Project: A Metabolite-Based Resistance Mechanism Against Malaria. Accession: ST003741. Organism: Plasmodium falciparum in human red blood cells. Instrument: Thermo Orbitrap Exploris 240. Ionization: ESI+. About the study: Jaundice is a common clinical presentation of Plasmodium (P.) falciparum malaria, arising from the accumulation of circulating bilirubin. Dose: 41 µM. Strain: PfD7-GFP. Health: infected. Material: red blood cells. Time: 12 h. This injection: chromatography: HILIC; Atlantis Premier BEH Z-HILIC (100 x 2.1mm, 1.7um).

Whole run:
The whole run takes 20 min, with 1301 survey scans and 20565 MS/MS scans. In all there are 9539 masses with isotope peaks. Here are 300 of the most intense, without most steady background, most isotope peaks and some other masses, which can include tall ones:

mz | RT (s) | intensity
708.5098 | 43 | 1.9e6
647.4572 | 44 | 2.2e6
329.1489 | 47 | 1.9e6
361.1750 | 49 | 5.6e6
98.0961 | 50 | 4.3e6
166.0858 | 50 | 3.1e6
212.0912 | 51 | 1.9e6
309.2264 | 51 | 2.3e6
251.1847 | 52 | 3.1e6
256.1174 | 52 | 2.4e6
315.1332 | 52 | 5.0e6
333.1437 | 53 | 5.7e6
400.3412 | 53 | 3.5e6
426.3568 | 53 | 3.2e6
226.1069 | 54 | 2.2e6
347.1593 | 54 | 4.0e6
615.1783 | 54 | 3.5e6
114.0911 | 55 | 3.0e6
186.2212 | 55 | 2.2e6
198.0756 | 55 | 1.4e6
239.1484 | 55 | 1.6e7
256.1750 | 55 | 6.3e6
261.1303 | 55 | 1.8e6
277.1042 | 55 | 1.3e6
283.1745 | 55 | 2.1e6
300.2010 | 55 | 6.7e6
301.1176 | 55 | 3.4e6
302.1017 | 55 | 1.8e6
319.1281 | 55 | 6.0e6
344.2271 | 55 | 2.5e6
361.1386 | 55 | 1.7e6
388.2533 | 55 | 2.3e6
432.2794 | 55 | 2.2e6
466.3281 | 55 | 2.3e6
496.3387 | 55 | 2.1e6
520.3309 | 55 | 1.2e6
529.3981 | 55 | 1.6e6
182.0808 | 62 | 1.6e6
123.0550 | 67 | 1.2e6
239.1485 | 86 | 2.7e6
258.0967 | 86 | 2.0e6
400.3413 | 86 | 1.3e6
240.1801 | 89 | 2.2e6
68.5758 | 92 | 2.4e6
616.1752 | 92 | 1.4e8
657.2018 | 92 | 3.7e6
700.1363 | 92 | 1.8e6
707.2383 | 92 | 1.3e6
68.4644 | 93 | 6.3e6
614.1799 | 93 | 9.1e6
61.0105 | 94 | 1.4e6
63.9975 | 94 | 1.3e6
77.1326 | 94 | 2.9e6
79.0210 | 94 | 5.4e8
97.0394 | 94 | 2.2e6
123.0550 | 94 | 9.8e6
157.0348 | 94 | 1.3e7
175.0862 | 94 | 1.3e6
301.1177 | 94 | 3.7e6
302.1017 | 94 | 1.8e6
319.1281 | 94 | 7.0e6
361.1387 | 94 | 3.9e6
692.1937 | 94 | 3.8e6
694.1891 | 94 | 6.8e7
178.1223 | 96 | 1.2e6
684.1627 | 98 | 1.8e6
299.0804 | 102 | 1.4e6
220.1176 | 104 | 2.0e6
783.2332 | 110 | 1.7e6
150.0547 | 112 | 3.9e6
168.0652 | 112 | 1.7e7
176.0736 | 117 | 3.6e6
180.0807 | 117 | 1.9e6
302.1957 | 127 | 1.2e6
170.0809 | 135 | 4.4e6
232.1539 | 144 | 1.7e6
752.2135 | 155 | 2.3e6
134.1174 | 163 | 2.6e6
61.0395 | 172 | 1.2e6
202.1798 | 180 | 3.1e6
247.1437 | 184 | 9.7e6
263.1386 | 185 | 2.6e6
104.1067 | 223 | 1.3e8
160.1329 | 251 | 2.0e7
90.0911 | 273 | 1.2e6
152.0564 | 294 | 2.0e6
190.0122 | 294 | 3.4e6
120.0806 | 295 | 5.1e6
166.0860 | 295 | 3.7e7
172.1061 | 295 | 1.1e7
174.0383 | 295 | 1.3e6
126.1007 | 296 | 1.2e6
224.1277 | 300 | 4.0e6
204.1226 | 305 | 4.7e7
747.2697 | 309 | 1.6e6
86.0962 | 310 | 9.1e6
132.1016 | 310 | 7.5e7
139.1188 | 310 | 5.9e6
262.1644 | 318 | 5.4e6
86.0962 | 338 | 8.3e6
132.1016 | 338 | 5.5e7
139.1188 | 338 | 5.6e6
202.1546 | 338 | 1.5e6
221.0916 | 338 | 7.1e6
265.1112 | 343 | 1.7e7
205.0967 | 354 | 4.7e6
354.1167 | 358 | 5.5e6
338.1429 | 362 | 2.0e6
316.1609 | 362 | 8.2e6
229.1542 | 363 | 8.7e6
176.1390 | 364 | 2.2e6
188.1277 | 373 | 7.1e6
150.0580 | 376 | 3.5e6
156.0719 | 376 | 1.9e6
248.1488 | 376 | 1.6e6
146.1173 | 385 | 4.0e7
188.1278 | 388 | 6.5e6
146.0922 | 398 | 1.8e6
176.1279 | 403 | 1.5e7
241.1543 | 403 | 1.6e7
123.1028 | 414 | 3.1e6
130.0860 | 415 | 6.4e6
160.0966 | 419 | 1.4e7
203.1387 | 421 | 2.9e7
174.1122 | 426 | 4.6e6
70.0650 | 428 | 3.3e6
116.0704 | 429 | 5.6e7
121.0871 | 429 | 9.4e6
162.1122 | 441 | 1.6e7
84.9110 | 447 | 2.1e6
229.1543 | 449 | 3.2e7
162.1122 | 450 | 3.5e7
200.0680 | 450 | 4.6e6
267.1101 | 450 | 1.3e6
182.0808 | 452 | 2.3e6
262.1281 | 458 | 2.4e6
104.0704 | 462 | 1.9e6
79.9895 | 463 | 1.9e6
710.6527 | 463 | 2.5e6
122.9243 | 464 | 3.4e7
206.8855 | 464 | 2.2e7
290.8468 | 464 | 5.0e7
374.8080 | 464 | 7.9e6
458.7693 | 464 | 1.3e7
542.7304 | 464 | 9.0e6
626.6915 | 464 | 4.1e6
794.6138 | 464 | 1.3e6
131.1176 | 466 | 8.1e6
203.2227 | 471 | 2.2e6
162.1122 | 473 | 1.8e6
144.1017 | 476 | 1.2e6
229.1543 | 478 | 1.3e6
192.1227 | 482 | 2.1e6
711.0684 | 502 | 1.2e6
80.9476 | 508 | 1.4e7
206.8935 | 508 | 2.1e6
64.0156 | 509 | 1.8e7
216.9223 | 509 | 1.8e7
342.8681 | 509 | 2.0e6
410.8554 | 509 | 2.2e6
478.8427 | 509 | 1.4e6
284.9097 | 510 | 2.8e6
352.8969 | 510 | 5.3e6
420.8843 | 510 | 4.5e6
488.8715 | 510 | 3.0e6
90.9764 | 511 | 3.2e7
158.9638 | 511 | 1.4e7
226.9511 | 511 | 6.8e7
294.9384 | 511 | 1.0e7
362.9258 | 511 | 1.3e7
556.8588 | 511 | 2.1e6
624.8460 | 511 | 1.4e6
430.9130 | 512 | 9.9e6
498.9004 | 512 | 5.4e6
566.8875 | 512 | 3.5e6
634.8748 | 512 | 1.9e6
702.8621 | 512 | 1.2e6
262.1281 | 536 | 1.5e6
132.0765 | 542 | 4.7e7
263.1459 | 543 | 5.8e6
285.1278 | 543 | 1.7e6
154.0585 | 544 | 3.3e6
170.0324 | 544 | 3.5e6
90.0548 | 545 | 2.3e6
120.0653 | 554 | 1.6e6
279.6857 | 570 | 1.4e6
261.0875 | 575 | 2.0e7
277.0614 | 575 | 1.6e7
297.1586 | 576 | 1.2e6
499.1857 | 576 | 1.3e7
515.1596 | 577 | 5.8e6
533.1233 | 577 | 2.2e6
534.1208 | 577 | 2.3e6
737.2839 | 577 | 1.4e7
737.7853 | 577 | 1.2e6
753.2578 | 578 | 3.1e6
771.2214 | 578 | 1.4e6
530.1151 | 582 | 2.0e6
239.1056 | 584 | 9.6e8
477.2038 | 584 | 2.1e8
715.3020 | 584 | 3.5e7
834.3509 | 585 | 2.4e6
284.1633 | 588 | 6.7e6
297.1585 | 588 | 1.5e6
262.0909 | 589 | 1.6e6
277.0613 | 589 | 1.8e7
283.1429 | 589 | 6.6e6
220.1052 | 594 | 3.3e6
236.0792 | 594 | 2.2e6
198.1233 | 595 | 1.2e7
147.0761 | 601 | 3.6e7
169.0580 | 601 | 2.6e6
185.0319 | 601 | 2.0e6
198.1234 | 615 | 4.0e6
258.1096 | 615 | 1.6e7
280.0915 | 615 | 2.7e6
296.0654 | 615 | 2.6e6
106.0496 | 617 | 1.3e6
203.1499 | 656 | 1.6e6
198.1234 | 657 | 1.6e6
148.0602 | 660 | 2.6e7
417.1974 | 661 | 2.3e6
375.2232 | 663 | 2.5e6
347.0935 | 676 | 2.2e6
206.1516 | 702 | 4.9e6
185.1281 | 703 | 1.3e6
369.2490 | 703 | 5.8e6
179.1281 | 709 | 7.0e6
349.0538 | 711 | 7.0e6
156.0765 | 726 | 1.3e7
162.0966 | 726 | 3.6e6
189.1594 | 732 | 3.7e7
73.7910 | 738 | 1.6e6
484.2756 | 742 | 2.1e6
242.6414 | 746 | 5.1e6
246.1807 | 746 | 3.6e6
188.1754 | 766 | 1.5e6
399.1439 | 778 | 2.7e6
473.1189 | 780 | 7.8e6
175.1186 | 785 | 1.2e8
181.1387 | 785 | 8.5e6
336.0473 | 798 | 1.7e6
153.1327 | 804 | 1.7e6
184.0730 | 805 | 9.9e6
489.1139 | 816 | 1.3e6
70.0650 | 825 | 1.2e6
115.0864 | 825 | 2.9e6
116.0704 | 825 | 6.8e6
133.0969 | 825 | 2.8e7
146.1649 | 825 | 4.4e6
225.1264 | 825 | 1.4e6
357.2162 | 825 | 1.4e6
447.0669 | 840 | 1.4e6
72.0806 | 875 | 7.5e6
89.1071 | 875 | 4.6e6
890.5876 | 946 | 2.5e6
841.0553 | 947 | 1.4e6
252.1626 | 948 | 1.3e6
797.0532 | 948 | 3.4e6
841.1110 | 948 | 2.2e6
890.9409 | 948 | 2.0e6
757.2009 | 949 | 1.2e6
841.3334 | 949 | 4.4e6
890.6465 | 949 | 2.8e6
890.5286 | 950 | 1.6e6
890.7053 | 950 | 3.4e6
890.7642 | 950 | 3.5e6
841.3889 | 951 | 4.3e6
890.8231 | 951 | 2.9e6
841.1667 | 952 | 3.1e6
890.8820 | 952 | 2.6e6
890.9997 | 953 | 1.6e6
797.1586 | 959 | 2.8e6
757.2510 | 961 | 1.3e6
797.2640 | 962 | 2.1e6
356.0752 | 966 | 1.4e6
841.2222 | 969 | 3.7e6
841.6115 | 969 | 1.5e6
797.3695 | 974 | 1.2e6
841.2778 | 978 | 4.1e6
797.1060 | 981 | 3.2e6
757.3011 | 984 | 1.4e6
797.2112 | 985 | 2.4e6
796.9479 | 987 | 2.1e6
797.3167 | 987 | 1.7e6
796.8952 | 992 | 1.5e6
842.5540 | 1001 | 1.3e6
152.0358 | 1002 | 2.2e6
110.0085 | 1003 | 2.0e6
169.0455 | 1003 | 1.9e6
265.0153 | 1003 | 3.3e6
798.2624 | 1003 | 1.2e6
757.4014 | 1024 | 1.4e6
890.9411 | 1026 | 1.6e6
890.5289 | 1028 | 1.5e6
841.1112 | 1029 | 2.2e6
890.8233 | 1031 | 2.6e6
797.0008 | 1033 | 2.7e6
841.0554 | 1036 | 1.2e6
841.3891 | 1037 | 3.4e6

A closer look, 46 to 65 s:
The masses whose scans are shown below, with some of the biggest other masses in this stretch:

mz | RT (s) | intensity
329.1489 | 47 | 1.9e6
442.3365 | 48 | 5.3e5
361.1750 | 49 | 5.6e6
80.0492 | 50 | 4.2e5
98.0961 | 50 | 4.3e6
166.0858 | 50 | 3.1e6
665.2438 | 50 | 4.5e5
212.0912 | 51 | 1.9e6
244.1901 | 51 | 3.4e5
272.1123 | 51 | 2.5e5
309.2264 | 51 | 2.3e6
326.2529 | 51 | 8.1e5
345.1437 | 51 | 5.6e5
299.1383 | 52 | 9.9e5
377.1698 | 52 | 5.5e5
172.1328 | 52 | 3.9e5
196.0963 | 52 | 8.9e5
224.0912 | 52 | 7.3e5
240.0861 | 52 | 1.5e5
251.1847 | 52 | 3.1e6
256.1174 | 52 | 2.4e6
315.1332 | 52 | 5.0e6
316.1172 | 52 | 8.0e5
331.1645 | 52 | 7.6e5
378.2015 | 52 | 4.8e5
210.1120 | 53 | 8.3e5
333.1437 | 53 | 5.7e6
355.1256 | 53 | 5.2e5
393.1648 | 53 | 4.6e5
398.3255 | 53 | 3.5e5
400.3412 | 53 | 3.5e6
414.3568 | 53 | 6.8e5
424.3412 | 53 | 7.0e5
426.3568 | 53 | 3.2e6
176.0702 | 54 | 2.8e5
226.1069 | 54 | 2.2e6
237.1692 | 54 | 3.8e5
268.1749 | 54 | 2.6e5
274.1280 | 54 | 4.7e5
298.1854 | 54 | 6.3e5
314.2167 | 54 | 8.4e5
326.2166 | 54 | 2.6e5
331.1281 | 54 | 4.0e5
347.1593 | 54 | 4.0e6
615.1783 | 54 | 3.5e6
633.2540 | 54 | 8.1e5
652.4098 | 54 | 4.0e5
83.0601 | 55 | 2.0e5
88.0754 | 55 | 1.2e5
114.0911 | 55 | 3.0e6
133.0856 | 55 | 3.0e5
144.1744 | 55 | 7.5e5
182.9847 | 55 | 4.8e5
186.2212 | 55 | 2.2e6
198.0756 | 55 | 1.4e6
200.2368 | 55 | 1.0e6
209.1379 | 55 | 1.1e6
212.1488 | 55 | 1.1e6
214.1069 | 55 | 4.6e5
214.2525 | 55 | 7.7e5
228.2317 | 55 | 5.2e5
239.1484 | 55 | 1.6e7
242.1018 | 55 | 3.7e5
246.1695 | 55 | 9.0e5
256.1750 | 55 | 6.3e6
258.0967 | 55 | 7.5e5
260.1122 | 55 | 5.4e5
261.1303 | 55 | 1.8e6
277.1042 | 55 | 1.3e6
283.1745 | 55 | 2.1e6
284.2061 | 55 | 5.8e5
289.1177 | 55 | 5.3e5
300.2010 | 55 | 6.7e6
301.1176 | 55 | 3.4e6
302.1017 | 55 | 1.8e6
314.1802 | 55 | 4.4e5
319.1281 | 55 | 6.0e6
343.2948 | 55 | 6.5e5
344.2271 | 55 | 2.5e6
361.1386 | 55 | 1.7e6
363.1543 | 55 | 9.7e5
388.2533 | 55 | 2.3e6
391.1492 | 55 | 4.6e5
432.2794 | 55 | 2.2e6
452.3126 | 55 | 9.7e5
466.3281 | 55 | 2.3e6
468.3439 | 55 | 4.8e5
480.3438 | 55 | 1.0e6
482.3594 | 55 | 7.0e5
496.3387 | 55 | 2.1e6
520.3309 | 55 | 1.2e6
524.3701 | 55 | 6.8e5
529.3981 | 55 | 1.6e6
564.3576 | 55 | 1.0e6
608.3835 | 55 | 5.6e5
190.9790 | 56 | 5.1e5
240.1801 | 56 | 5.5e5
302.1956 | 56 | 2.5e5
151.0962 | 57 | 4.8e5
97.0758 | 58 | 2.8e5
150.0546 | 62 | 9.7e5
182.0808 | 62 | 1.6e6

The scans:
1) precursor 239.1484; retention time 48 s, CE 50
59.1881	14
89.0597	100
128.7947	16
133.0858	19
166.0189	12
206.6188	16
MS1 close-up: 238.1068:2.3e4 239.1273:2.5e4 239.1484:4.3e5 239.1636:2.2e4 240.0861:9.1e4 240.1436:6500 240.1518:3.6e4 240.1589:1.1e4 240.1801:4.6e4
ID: Tentatively pentaethylene glycol, OCCOCCOCCOCCOCCO (C10H22O6, [M+H]+). Estimated probability 0.52.
Ranked candidates for C10H22O6 [M+H]+: 52% pentaethylene glycol, OCCOCCOCCOCCOCCO; 48% something else
Fragment ions: 89.0597 = C4H9O2+; 133.0858 = C6H13O3+

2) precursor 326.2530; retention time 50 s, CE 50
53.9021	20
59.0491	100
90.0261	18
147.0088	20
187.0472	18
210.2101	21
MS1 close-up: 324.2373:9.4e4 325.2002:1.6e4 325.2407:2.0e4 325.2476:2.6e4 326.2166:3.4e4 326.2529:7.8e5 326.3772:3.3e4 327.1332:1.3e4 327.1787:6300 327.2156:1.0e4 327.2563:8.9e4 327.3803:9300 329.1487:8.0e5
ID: [M+NH4]+ of C15H32O6, probably PPG (5), CC(O)COC(C)COC(C)COC(C)COC(C)CO. Estimated probability 0.73. Class: Organooxygen compounds. Another ion of the same compound would help confirm this.
Fragment ions: 59.0491 = C3H7O+

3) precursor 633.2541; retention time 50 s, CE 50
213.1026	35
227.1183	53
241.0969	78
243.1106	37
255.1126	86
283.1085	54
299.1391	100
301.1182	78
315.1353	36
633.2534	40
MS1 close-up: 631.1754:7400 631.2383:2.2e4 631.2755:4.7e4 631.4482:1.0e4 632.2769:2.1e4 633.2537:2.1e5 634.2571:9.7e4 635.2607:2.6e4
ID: Best ion formula, uncertain: C33H37N4O9+. This spectrum alone may not be enough to confirm it. Estimated probability 0.77.
Fragment ions: 213.1026 = C13H13N2O+; 227.1183 = C14H15N2O+; 241.0969 = C14H13N2O2+; 243.1106 = C11H17NO5+•; 255.1126 = C15H15N2O2+; 299.1391 = C17H19N2O3+; 301.1182 = C16H17N2O4+; 315.1353 = C20H17N3O+•; 633.2534 = precursor

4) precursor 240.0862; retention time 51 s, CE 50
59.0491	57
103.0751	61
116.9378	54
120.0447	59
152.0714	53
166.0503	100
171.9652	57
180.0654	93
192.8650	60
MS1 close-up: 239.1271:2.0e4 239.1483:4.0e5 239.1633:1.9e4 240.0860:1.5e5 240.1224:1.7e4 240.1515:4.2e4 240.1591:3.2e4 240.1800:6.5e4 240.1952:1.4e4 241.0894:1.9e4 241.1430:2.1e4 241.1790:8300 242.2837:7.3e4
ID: Best ion formula, uncertain: C11H14NO5+. Estimated probability 0.82. The spectrum may be mixed.
Ranked candidates for C11H13NO5 [M+H]+: 11% monocillinol B, C=C1OC2C=C(C(=O)OC)CC(O)C2NC1=O; 6% 2-acetamido-4,5-dimethoxybenzoic acid, COc1cc(NC(C)=O)c(C(=O)O)cc1OC; 83% something else
Fragment ions: 59.0491 = C3H7O+; 103.0751 = C5H11O2+; 120.0447 = C7H6NO+; 152.0714 = C8H10NO2+; 166.0503 = C8H8NO3+; 180.0654 = C9H10NO3+

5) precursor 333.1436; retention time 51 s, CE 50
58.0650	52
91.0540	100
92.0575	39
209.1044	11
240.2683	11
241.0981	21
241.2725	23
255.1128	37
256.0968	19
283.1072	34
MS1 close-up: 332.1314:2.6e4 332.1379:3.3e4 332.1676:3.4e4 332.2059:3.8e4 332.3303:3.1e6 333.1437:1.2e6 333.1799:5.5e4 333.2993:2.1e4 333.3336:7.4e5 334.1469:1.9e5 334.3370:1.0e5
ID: Best ion formula, uncertain: C17H21N2O5+. Another ion of the same compound would help confirm this. Estimated probability 0.79.
Fragment ions: 58.0650 = C3H8N+; 91.0540 = C7H7+; 209.1044 = C11H15NO3+•; 255.1128 = C15H15N2O2+; 256.0968 = C15H14NO3+; 283.1072 = C16H15N2O3+

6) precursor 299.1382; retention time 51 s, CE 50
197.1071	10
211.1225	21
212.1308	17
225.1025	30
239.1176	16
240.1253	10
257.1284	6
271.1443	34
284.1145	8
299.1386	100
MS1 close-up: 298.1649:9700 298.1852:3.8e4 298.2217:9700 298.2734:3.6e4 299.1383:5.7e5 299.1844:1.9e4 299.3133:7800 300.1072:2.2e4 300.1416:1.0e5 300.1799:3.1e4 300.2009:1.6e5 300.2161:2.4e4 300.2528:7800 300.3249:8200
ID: Best ion formula, uncertain: C17H19N2O3+. Estimated probability 0.79.
Fragment ions: 197.1071 = C13H13N2+; 211.1225 = C14H15N2+; 212.1308 = C14H16N2+•; 225.1025 = C14H13N2O+; 239.1176 = C15H15N2O+; 240.1253 = C15H16N2O+•; 257.1284 = C15H17N2O2+; 271.1443 = C16H19N2O2+; 284.1145 = C16H16N2O3+•; 299.1386 = precursor

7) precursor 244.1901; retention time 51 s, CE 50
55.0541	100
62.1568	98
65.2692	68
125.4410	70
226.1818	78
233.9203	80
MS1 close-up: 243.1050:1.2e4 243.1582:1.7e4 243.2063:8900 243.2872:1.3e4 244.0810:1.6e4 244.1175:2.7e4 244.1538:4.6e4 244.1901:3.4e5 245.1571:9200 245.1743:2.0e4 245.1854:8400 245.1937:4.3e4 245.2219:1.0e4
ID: Best ion formula, uncertain: C13H26NO3+. Some main peaks are unassigned, so the spectrum may be mixed.

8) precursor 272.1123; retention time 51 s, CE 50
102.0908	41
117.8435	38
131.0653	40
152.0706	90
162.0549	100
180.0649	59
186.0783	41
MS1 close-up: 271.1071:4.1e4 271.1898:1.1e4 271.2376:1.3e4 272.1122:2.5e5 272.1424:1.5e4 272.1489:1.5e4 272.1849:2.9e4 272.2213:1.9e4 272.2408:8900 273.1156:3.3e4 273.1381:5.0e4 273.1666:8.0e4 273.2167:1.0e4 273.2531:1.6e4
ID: C12H18NO6+; most likely C12H17NO6 as [M+H]+. No structure assigned. This scan alone may not settle the call. Estimated probability 0.83.
Fragment ions: 102.0908 = C5H12NO+; 152.0706 = C8H10NO2+; 162.0549 = C9H8NO2+; 180.0649 = C9H10NO3+

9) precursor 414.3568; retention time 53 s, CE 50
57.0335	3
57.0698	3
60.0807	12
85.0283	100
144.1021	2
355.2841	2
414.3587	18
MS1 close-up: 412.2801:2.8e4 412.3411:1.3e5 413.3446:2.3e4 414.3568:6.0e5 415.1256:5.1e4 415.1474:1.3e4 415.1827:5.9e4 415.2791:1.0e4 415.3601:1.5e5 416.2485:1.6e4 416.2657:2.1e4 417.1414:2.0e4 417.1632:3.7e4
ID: [M+H]+ of CAR 17:0, C24H47NO4 (rule-based lipid annotation). Branching and the place of the chain on the backbone are not determined.
Fragment ions: 60.0807 = C3H10N+; 85.0283 = C4H5O2+; 414.3587 = precursor

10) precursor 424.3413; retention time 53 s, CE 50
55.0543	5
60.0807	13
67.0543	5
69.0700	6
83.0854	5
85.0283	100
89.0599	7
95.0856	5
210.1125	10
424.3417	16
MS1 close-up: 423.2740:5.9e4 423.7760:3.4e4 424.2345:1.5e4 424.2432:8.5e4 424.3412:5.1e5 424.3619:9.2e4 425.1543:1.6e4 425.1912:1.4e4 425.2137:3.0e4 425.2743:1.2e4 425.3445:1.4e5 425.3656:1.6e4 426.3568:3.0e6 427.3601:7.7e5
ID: The ion is C25H46NO4+. Estimated probability 1.00. Class: Fatty Acyls.
Fragment ions: 55.0543 = C4H7+; 60.0807 = C3H10N+; 67.0543 = C5H7+; 69.0700 = C5H9+; 83.0854 = C6H11+; 85.0283 = C4H5O2+; 95.0856 = C7H11+; 210.1125 = C11H16NO3+; 424.3417 = precursor

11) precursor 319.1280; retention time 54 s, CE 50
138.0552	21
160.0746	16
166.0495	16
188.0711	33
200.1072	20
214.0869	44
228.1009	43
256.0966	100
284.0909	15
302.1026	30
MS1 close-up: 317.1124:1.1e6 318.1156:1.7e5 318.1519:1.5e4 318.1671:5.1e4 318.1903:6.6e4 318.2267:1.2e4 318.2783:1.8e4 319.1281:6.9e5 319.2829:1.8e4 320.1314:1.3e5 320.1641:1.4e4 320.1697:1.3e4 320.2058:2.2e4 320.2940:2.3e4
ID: The ion is C16H19N2O5+. Estimated probability 1.00.
Fragment ions: 138.0552 = C7H8NO2+; 160.0746 = C10H10NO+; 166.0495 = C8H8NO3+; 188.0711 = C11H10NO2+; 200.1072 = C13H14NO+; 214.0869 = C13H12NO2+; 228.1009 = C14H14NO2+; 256.0966 = C15H14NO3+; 284.0909 = C16H14NO4+; 302.1026 = C16H16NO5+

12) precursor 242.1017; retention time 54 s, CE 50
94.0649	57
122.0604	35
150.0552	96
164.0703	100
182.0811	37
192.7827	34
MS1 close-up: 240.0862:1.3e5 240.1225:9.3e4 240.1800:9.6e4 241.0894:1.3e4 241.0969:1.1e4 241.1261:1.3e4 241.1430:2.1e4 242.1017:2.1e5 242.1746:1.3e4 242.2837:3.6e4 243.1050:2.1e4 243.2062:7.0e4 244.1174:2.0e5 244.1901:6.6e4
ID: C11H16NO5+; most likely C11H15NO5 as [M+H]+. No structure assigned. Estimated probability 0.92.
Fragment ions: 94.0649 = C6H8N+; 122.0604 = C7H8NO+; 150.0552 = C8H8NO2+; 164.0703 = C9H10NO2+; 182.0811 = C9H12NO3+

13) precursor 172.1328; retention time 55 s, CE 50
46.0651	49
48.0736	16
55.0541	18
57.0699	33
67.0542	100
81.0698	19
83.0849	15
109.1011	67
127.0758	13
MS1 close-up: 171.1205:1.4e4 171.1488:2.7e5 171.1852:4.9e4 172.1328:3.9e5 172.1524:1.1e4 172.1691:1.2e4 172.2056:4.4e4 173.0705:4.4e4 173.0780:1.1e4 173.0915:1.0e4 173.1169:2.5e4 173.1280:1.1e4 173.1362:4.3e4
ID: C9H18NO2+; most likely C9H17NO2 as [M+H]+. No structure assigned. Estimated probability 0.93.
Ranked candidates for C9H17NO2 [M+H]+: 9% gabapentin, NCC1(CC(=O)O)CCCCC1; 4% NC(CC1CCCCC1)C(=O)O; 3% 5-butylpyrrolidine-2-carboxylic acid, CCCCC1CCC(C(=O)O)N1; 84% something else
Fragment ions: 46.0651 = C2H8N+; 55.0541 = C4H7+; 57.0699 = C4H9+; 67.0542 = C5H7+; 81.0698 = C6H9+; 83.0849 = C6H11+; 109.1011 = C8H13+; 127.0758 = C7H11O2+

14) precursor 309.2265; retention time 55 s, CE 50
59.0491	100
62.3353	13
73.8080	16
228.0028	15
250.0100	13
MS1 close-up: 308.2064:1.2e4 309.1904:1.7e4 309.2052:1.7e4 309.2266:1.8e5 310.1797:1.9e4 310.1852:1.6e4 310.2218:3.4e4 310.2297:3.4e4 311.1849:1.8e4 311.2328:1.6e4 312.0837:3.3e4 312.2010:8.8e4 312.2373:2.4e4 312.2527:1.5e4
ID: Elutes with scan 2, and the two masses fit one molecule, C15H32O6, as [M+NH4]+ there and [M+H]+ here. So this ion is probably C15H33O6+.
Ranked candidates for C15H32O6 [M+H]+: 46% PPG (5), CC(O)COC(C)COC(C)COC(C)COC(C)CO; 54% something else
Fragment ions: 59.0491 = C3H7O+

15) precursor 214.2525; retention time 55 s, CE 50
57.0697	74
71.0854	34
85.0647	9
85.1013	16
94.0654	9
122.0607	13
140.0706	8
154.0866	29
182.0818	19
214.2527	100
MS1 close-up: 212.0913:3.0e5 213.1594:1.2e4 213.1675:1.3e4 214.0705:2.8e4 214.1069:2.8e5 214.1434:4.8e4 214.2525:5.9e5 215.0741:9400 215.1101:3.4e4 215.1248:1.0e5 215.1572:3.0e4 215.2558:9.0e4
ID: The ion is C14H32N+. Estimated probability 1.00. Class: Organonitrogen compounds.
Fragment ions: 57.0697 = C4H9+; 71.0854 = C5H11+; 85.1013 = C6H13+; 214.2527 = precursor

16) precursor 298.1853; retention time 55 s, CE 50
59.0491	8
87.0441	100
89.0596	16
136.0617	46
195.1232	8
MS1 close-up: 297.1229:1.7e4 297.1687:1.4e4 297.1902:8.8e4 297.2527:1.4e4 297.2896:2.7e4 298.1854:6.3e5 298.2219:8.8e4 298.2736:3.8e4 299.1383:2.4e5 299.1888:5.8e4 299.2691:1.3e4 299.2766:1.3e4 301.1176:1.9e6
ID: C12H28NO7+; most likely C12H24O7 as [M+NH4]+. No structure assigned. This scan alone may not settle the call. Estimated probability 0.92.
Ranked candidates for C12H24O7 [M+NH4]+: 17% O=CCOCCOCCOCCOCCOCCO; 6% 1,4,7,10,13,16-hexaoxacyclooctadecan-2-ol, OC1COCCOCCOCCOCCOCCO1; 77% something else
Fragment ions: 59.0491 = C3H7O+; 87.0441 = C4H7O2+; 89.0596 = C4H9O2+; 195.1232 = C8H19O5+

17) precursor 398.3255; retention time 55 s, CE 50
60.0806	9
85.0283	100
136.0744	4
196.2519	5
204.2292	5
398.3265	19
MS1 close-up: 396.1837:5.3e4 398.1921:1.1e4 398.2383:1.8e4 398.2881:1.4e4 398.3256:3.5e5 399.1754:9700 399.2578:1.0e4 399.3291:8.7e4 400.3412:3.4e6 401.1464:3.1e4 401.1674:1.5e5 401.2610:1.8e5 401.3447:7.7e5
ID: The ion is C23H44NO4+. Estimated probability 0.93. Class: Fatty Acyls.
Fragment ions: 60.0806 = C3H10N+; 85.0283 = C4H5O2+; 398.3265 = precursor

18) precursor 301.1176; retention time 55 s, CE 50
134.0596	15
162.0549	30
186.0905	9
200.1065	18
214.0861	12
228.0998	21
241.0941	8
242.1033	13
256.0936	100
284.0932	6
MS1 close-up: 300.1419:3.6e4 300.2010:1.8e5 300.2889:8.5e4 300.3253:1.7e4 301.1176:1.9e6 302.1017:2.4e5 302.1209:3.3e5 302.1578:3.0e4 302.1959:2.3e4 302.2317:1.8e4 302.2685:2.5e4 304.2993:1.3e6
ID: The ion is C16H17N2O4+. Another ion of the same compound would help confirm this.

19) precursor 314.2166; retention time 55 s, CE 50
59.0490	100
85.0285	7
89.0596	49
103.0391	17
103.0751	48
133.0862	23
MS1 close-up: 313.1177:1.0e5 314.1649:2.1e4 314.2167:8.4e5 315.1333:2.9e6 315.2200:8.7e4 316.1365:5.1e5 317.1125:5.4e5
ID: C13H32NO7+; most likely C13H28O7 as [M+NH4]+. No structure assigned. Estimated probability 0.99. Class: Organooxygen compounds.
Ranked candidates for C13H28O7 [M+NH4]+: 43% hexaethylene glycol monomethyl ether, COCCOCCOCCOCCOCCOCCO; 5% COCCOCCOCCOCCOCC(OC)OC (in silico); 52% something else
Fragment ions: 59.0490 = C3H7O+; 85.0285 = C4H5O2+; 89.0596 = C4H9O2+; 103.0391 = C4H7O3+; 103.0751 = C5H11O2+; 133.0862 = C6H13O3+

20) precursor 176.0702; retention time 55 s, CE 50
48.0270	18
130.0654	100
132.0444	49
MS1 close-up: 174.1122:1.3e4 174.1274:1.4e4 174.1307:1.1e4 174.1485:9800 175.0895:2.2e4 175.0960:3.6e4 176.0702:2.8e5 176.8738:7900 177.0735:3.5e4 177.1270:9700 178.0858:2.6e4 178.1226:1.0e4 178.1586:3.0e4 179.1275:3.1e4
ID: C10H10NO2+; most likely C10H9NO2 as [M+H]+. No structure assigned. Estimated probability 0.87.
Ranked candidates for C10H9NO2 [M+H]+: 34% Indole-3-acetic acid, O=C(O)Cc1c[nH]c2ccccc12; 66% something else
Fragment ions: 130.0654 = C9H8N+; 132.0444 = C8H6NO+

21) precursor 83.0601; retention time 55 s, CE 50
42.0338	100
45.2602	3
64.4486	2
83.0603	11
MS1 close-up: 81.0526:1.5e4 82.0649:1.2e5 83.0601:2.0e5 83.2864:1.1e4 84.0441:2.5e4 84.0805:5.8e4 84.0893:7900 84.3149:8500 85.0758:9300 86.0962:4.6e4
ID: The ion is C4H7N2+. This scan alone may not settle the call. Estimated probability 0.98.
Fragment ions: 42.0338 = C2H4N+; 83.0603 = precursor

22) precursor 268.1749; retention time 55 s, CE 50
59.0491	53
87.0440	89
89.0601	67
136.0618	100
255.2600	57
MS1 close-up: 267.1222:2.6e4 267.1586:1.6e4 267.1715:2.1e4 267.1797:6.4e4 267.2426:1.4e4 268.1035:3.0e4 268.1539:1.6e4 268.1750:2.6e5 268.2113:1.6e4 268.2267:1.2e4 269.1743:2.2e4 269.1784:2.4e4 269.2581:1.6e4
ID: C11H26NO6+; most likely C11H22O6 as [M+NH4]+. No structure assigned. This scan alone may not settle the call. Estimated probability 0.91.
Ranked candidates for C11H22O6 [M+NH4]+: 29% COCCOCCOCCOCCOCC=O; 6% methyl 3-[2-[2-(2-methoxyethoxy)ethoxy]ethoxy]propanoate, COCCOCCOCCOCCC(=O)OC; 65% something else
Fragment ions: 59.0491 = C3H7O+; 87.0440 = C4H7O2+; 89.0601 = C4H9O2+

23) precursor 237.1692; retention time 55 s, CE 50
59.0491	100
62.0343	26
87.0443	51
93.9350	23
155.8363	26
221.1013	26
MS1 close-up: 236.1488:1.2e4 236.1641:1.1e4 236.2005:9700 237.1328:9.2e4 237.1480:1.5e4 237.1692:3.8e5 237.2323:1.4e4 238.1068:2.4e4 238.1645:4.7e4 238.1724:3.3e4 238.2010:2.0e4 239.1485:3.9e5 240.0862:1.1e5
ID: Best ion formula, uncertain: C11H25O5+. Estimated probability 0.79.
Fragment ions: 59.0491 = C3H7O+; 87.0443 = C4H7O2+

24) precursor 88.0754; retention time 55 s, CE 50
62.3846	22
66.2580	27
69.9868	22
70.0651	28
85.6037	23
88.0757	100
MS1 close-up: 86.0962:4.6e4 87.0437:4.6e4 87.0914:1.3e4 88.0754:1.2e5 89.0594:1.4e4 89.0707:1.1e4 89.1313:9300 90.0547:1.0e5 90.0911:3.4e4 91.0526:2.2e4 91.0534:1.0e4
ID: The ion is C4H10NO+. This scan alone may not settle the call.

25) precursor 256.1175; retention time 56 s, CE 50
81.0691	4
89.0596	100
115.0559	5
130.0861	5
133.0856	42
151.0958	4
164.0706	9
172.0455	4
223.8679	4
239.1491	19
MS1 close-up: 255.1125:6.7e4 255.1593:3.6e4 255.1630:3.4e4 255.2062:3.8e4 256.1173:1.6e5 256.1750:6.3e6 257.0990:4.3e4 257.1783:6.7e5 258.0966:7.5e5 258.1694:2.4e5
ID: The ion is C12H18NO5+. Estimated probability 0.98.
Fragment ions: 81.0691 = C6H9+; 89.0596 = C4H9O2+; 130.0861 = C6H12NO2+; 133.0856 = C6H13O3+; 151.0958 = C6H15O4+; 164.0706 = C9H10NO2+

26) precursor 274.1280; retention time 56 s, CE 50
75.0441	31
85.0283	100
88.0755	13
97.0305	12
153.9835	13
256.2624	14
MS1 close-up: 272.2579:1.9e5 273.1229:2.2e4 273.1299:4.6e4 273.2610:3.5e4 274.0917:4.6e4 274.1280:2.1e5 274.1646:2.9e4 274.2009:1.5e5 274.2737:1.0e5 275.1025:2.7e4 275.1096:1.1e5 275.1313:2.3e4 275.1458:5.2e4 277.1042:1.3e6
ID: [M+NH4]+ of C12H16O6; a weak lead is phenylglucoside, OCC1OC(Oc2ccccc2)C(O)C(O)C1O or something close to it. Estimated probability 0.61. The spectrum may be mixed.
Fragment ions: 75.0441 = C3H7O2+; 85.0283 = C4H5O2+

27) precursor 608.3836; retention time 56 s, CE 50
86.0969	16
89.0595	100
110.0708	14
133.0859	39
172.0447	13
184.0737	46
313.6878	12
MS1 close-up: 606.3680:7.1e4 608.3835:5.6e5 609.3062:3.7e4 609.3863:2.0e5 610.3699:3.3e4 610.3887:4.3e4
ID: Fragments with one fitting formula: 133.0859 C6H13O3+, 110.0708 C5H8N3+, 89.0595 C4H9O2+. Possible markers: 133.0859 (polyethylene glycol unit), 89.0595 (polyethylene glycol unit). Formula: undetermined. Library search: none.

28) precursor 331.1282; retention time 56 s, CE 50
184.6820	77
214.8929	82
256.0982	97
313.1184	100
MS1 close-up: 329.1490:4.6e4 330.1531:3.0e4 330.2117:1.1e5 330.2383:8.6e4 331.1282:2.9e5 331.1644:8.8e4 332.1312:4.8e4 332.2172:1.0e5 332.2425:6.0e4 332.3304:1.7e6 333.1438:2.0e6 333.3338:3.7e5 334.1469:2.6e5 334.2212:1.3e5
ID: The ion is C17H19N2O5+. May be an in-source fragment.

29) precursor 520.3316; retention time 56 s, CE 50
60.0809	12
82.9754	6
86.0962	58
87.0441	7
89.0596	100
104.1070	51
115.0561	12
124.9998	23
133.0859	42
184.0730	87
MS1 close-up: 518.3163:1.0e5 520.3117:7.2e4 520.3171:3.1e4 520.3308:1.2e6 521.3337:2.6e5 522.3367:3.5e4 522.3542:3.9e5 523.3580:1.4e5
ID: Fragments with one fitting formula: 133.0859 C6H13O3+, 104.1070 C5H14NO+, 89.0596 C4H9O2+, 87.0441 C4H7O2+, 86.0962 C5H12N+, 60.0809 C3H10N+. Possible markers: 133.0859 (polyethylene glycol unit), 104.1070 (choline), 89.0596 (polyethylene glycol unit). Formula: undetermined. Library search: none.

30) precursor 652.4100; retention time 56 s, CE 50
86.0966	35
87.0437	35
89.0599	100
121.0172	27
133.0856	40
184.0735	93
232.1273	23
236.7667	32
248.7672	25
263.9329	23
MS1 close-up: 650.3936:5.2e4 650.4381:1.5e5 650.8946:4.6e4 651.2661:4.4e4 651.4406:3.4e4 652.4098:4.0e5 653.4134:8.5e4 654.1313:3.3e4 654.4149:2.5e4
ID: Fragments with one fitting formula: 133.0856 C6H13O3+, 89.0599 C4H9O2+, 87.0437 C4H7O2+, 86.0966 C5H12N+. Possible markers: 133.0856 (polyethylene glycol unit), 89.0599 (polyethylene glycol unit). Formula: undetermined. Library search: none.

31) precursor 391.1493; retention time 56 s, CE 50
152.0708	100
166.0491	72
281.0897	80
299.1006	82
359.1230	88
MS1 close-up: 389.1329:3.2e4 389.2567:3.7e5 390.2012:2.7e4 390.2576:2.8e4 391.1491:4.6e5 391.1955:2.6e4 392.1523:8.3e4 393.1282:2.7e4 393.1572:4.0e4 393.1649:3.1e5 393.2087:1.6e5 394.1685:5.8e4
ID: C19H23N2O7+; most likely C19H22N2O7 as [M+H]+. No structure assigned. This scan alone may not settle the call. Estimated probability 0.84.
Fragment ions: 152.0708 = C8H10NO2+; 166.0491 = C8H8NO3+; 281.0897 = C13H15NO6+•; 299.1006 = C13H17NO7+•; 359.1230 = C18H19N2O6+

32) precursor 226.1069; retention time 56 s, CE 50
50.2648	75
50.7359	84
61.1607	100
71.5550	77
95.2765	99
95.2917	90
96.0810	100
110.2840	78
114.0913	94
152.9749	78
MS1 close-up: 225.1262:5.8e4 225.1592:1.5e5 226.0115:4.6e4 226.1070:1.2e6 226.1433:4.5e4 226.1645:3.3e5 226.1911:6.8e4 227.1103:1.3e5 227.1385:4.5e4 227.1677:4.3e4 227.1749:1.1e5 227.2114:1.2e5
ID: The ion is C11H16NO4+. Some main peaks are unassigned, so the spectrum may be mixed.

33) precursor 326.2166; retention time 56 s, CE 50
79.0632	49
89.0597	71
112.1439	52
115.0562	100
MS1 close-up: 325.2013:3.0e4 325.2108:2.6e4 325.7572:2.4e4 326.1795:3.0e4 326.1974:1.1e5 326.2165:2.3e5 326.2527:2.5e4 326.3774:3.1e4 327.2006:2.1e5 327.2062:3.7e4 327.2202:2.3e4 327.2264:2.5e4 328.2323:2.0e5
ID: Best ion formula, uncertain: C14H32NO7+. This scan alone may not settle the call.

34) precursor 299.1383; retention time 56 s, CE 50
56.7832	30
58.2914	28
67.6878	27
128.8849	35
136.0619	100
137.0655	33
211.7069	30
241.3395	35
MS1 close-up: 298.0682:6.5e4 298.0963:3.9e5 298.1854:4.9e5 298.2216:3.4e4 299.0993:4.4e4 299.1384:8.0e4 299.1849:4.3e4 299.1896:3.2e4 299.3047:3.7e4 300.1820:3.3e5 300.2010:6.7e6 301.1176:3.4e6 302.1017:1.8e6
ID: Best ion formula, uncertain: C17H19N2O3+. This scan alone may not settle the call. Some main peaks are unassigned, so the spectrum may be mixed. The spectrum may be mixed.

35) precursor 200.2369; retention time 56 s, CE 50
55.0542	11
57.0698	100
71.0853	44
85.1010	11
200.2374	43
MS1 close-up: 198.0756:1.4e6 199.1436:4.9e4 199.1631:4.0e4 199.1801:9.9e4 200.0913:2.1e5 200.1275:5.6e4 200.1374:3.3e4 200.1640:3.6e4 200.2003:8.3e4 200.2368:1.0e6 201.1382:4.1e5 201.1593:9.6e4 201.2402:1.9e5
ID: The ion is C13H30N+. Estimated probability 1.00. Class: Organonitrogen compounds.
Fragment ions: 55.0542 = C4H7+; 57.0698 = C4H9+; 71.0853 = C5H11+; 85.1010 = C6H13+; 200.2374 = precursor

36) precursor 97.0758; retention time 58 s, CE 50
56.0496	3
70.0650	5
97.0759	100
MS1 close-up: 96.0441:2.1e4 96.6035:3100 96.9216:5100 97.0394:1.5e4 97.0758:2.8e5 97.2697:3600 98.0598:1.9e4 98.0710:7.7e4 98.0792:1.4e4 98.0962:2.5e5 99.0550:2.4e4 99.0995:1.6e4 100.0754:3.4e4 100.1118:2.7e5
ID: The ion is C5H9N2+. Estimated probability 1.00.
Fragment ions: 56.0496 = C3H6N+; 70.0650 = C4H8N+; 97.0759 = precursor

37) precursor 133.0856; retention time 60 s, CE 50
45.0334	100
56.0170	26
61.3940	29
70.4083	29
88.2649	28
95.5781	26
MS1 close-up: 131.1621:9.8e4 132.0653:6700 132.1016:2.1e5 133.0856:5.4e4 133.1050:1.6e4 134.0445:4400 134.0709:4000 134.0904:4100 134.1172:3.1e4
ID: This mass peaks at the same time as that of scan 1, which has this ion among its fragments, so it may be a piece broken off in the ion source. From this scan alone: Best ion formula, uncertain: C6H13O3+.

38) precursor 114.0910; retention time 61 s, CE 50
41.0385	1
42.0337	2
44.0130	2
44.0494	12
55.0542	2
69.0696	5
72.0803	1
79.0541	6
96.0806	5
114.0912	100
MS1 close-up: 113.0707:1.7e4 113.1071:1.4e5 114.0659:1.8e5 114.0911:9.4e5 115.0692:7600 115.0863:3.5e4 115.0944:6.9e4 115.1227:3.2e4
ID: [M+H]+ of C6H11NO, probably Caprolactam, OC1=NCCCCC1. Estimated probability 0.80. Class: Lactams.
Ranked candidates for C6H11NO [M+H]+: 80% Caprolactam, OC1=NCCCCC1; 9% Cyclohexanone oxime, ON=C1CCCCC1; 11% something else
Fragment ions: 41.0385 = C3H5+; 42.0337 = C2H4N+; 44.0130 = CH2NO+; 44.0494 = C2H6N+; 55.0542 = C4H7+; 69.0696 = C5H9+; 72.0803 = C4H10N+; 79.0541 = C6H7+; 96.0806 = C6H10N+; 114.0912 = precursor

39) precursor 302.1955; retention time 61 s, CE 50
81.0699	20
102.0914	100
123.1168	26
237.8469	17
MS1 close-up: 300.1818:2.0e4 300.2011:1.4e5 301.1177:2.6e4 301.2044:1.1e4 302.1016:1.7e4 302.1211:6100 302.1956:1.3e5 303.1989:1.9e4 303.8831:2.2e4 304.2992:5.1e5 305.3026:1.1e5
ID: The ion is C15H28NO5+. Estimated probability 0.99.
Ranked candidates for C15H27NO5 [M+H]+: 14% CC1(C)CC(OC(=O)CCC(=O)O)CC(C)(C)N1CCO; 3% CCON1C(C)(C)CC(OC(=O)CCC(=O)O)CC1(C)C; 83% something else
Fragment ions: 81.0699 = C6H9+; 102.0914 = C5H12NO+; 123.1168 = C9H15+

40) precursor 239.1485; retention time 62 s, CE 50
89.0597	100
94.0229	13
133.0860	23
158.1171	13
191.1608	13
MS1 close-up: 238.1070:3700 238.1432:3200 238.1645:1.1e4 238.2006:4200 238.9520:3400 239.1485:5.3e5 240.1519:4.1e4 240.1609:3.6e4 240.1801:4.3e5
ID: Tentatively pentaethylene glycol, OCCOCCOCCOCCOCCO (C10H22O6, [M+H]+). Estimated probability 0.59.
Ranked candidates for C10H22O6 [M+H]+: 59% pentaethylene glycol, OCCOCCOCCOCCOCCO; 41% something else
Fragment ions: 89.0597 = C4H9O2+; 133.0860 = C6H13O3+

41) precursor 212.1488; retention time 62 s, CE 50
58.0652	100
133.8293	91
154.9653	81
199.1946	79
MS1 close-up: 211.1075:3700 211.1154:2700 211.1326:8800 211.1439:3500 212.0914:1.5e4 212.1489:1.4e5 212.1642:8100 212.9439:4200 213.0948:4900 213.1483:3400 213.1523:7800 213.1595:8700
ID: Best ion formula, uncertain: C8H22NO5+. Some main peaks are unassigned, so the spectrum may be mixed.

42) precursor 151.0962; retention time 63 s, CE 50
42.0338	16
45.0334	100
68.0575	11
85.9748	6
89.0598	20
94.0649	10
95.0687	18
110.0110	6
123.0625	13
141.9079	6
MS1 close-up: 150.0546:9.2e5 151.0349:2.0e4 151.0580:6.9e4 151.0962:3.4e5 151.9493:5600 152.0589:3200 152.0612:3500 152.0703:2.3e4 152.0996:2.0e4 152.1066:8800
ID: [M+H]+ of C6H14O4, probably Triethylene glycol, OCCOCCOCCO. Estimated probability 0.77. Class: Organooxygen compounds.
Ranked candidates for C6H14O4 [M+H]+: 77% Triethylene glycol, OCCOCCOCCO; 23% something else
Fragment ions: 45.0334 = C2H5O+; 89.0598 = C4H9O2+ (*CCOCCO)

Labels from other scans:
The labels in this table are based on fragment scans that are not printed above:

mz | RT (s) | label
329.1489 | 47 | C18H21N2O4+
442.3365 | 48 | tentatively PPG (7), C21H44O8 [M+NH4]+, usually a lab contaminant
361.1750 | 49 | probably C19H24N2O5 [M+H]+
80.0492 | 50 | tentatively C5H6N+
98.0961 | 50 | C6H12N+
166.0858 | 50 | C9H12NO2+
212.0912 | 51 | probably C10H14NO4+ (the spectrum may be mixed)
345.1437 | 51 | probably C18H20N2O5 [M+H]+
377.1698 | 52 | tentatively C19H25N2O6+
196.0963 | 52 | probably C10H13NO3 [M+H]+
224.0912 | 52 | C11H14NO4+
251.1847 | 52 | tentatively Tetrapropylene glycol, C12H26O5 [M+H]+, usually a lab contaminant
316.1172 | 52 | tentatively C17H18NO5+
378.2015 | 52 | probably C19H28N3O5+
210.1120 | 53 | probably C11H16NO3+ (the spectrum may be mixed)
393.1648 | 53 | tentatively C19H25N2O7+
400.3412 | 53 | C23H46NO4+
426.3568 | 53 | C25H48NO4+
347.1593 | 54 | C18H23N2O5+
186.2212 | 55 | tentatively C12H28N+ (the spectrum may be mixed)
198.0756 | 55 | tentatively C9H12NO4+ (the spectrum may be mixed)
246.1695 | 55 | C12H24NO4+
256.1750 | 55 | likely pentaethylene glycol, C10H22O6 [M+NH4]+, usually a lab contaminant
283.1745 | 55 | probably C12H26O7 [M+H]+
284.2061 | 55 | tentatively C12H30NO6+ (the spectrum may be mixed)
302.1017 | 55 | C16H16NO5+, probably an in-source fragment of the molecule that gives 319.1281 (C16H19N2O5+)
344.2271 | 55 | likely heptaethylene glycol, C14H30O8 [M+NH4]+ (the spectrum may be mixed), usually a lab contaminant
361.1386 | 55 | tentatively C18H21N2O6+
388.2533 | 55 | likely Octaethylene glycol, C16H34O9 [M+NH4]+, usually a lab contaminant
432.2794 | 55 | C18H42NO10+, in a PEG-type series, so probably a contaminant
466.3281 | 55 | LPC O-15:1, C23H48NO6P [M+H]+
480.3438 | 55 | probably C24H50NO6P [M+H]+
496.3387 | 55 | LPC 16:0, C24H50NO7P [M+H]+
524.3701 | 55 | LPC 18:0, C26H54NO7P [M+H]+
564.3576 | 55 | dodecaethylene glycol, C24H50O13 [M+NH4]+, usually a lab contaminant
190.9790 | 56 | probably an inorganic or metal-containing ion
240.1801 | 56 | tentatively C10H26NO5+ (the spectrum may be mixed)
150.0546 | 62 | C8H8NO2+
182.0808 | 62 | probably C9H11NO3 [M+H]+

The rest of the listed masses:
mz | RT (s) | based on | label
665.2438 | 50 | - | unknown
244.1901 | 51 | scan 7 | tentatively C13H26NO3+ (the spectrum may be mixed)
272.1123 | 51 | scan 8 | probably C12H17NO6 [M+H]+
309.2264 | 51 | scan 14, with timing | probably [M+H]+ of the molecule that gives 326.2529 (likely PPG (5)), usually a lab contaminant
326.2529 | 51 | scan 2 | likely PPG (5), C15H32O6 [M+NH4]+, usually a lab contaminant
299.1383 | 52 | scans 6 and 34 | tentatively C17H19N2O3+
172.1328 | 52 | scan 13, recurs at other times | probably C9H17NO2 [M+H]+ (perhaps background, or a peak's tail)
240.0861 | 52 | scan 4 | tentatively C11H14NO5+ (the spectrum may be mixed)
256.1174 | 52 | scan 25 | C12H18NO5+
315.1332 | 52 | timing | probably [M+H-H2O]+ of the molecule that gives 333.1437 (tentatively C17H20N2O5)
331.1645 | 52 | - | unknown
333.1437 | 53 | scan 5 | tentatively C17H21N2O5+, which with 355.1256 and 315.1332 fits [M+H]+ of C17H20N2O5
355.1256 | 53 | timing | probably [M+Na]+ of the molecule that gives 333.1437 (tentatively C17H20N2O5)
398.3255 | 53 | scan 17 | C23H44NO4+
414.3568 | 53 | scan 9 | CAR 17:0, C24H47NO4 [M+H]+
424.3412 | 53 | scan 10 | C25H46NO4+
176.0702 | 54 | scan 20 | probably C10H9NO2 [M+H]+
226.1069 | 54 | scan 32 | probably C11H16NO4+ (the spectrum may be mixed)
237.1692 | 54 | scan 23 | tentatively C11H25O5+
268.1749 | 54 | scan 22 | probably C11H22O6 [M+NH4]+
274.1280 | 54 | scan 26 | tentatively phenylglucoside or an isomer, C12H16O6 [M+NH4]+ (the spectrum may be mixed)
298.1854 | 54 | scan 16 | probably C12H24O7 [M+NH4]+
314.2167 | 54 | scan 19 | probably C13H28O7 [M+NH4]+
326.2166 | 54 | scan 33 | tentatively C14H32NO7+
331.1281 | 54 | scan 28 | probably C17H19N2O5+
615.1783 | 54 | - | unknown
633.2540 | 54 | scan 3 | tentatively C33H37N4O9+
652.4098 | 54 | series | probably a PEG-type polymer or detergent, in a series with steps of C2H4O
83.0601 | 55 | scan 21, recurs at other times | probably C4H7N2+ (perhaps background, or a peak's tail)
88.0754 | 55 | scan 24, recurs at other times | probably C4H10NO+ (perhaps background, or a peak's tail)
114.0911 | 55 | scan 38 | likely Caprolactam, C6H11NO [M+H]+, usually a lab contaminant
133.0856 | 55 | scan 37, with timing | C6H13O3+, probably an in-source fragment of the molecule that gives 314.2167 (C13H28O7)
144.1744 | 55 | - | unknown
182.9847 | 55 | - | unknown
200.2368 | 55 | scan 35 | C13H30N+
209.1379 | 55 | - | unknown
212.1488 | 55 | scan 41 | tentatively C8H22NO5+ (the spectrum may be mixed)
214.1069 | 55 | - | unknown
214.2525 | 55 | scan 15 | C14H32N+
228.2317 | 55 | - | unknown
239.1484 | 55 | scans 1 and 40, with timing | probably [M+H]+ of the molecule that gives 256.1750 (likely pentaethylene glycol), usually a lab contaminant
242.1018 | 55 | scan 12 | probably C11H15NO5 [M+H]+
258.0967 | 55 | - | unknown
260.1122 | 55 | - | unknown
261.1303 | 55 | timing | probably [M+Na]+ of the molecule that gives 256.1750 (likely pentaethylene glycol), usually a lab contaminant
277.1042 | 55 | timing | probably [M+K]+ of the molecule that gives 256.1750 (likely pentaethylene glycol), usually a lab contaminant
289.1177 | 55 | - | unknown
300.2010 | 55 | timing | probably [M+NH4]+ of the molecule that gives 283.1745 (C12H26O7)
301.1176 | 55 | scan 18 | probably C16H17N2O4+
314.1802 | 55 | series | probably a PEG-type polymer or detergent, in a series with steps of C2H4O
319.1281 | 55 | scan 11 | C16H19N2O5+
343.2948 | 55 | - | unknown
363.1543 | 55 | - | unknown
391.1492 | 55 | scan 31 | probably C19H22N2O7 [M+H]+
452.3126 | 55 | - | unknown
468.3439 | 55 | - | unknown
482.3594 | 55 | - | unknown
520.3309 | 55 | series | probably a PEG-type polymer or detergent, in a series with steps of C2H4O
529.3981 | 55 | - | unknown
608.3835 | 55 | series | probably a PEG-type polymer or detergent, in a series with steps of C2H4O
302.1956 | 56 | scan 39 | C15H28NO5+
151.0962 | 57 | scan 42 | likely Triethylene glycol, C6H14O4 [M+H]+, usually a lab contaminant
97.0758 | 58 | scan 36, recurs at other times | C5H9N2+ (perhaps background, or a peak's tail)

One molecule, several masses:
- At 51 s, 2 masses probably come from one molecule, likely PPG (5) (C15H32O6), usually a lab contaminant: 326.2529 [M+NH4]+ and 309.2264 [M+H]+.
- At 53 s, 3 masses probably come from one molecule, C17H20N2O5: 333.1437 [M+H]+, 355.1256 [M+Na]+ and 315.1332 [M+H-H2O]+.
- At 54 s, 2 masses probably come from one molecule, C13H28O7: 314.2167 [M+NH4]+ and 133.0856 fragment.
- At 55 s, 4 masses probably come from one molecule, likely pentaethylene glycol (C10H22O6), usually a lab contaminant: 256.1750 [M+NH4]+, 239.1484 [M+H]+, 261.1303 [M+Na]+ and 277.1042 [M+K]+.
- At 55 s, 2 masses probably come from one molecule, C12H26O7: 283.1745 [M+H]+ and 300.2010 [M+NH4]+.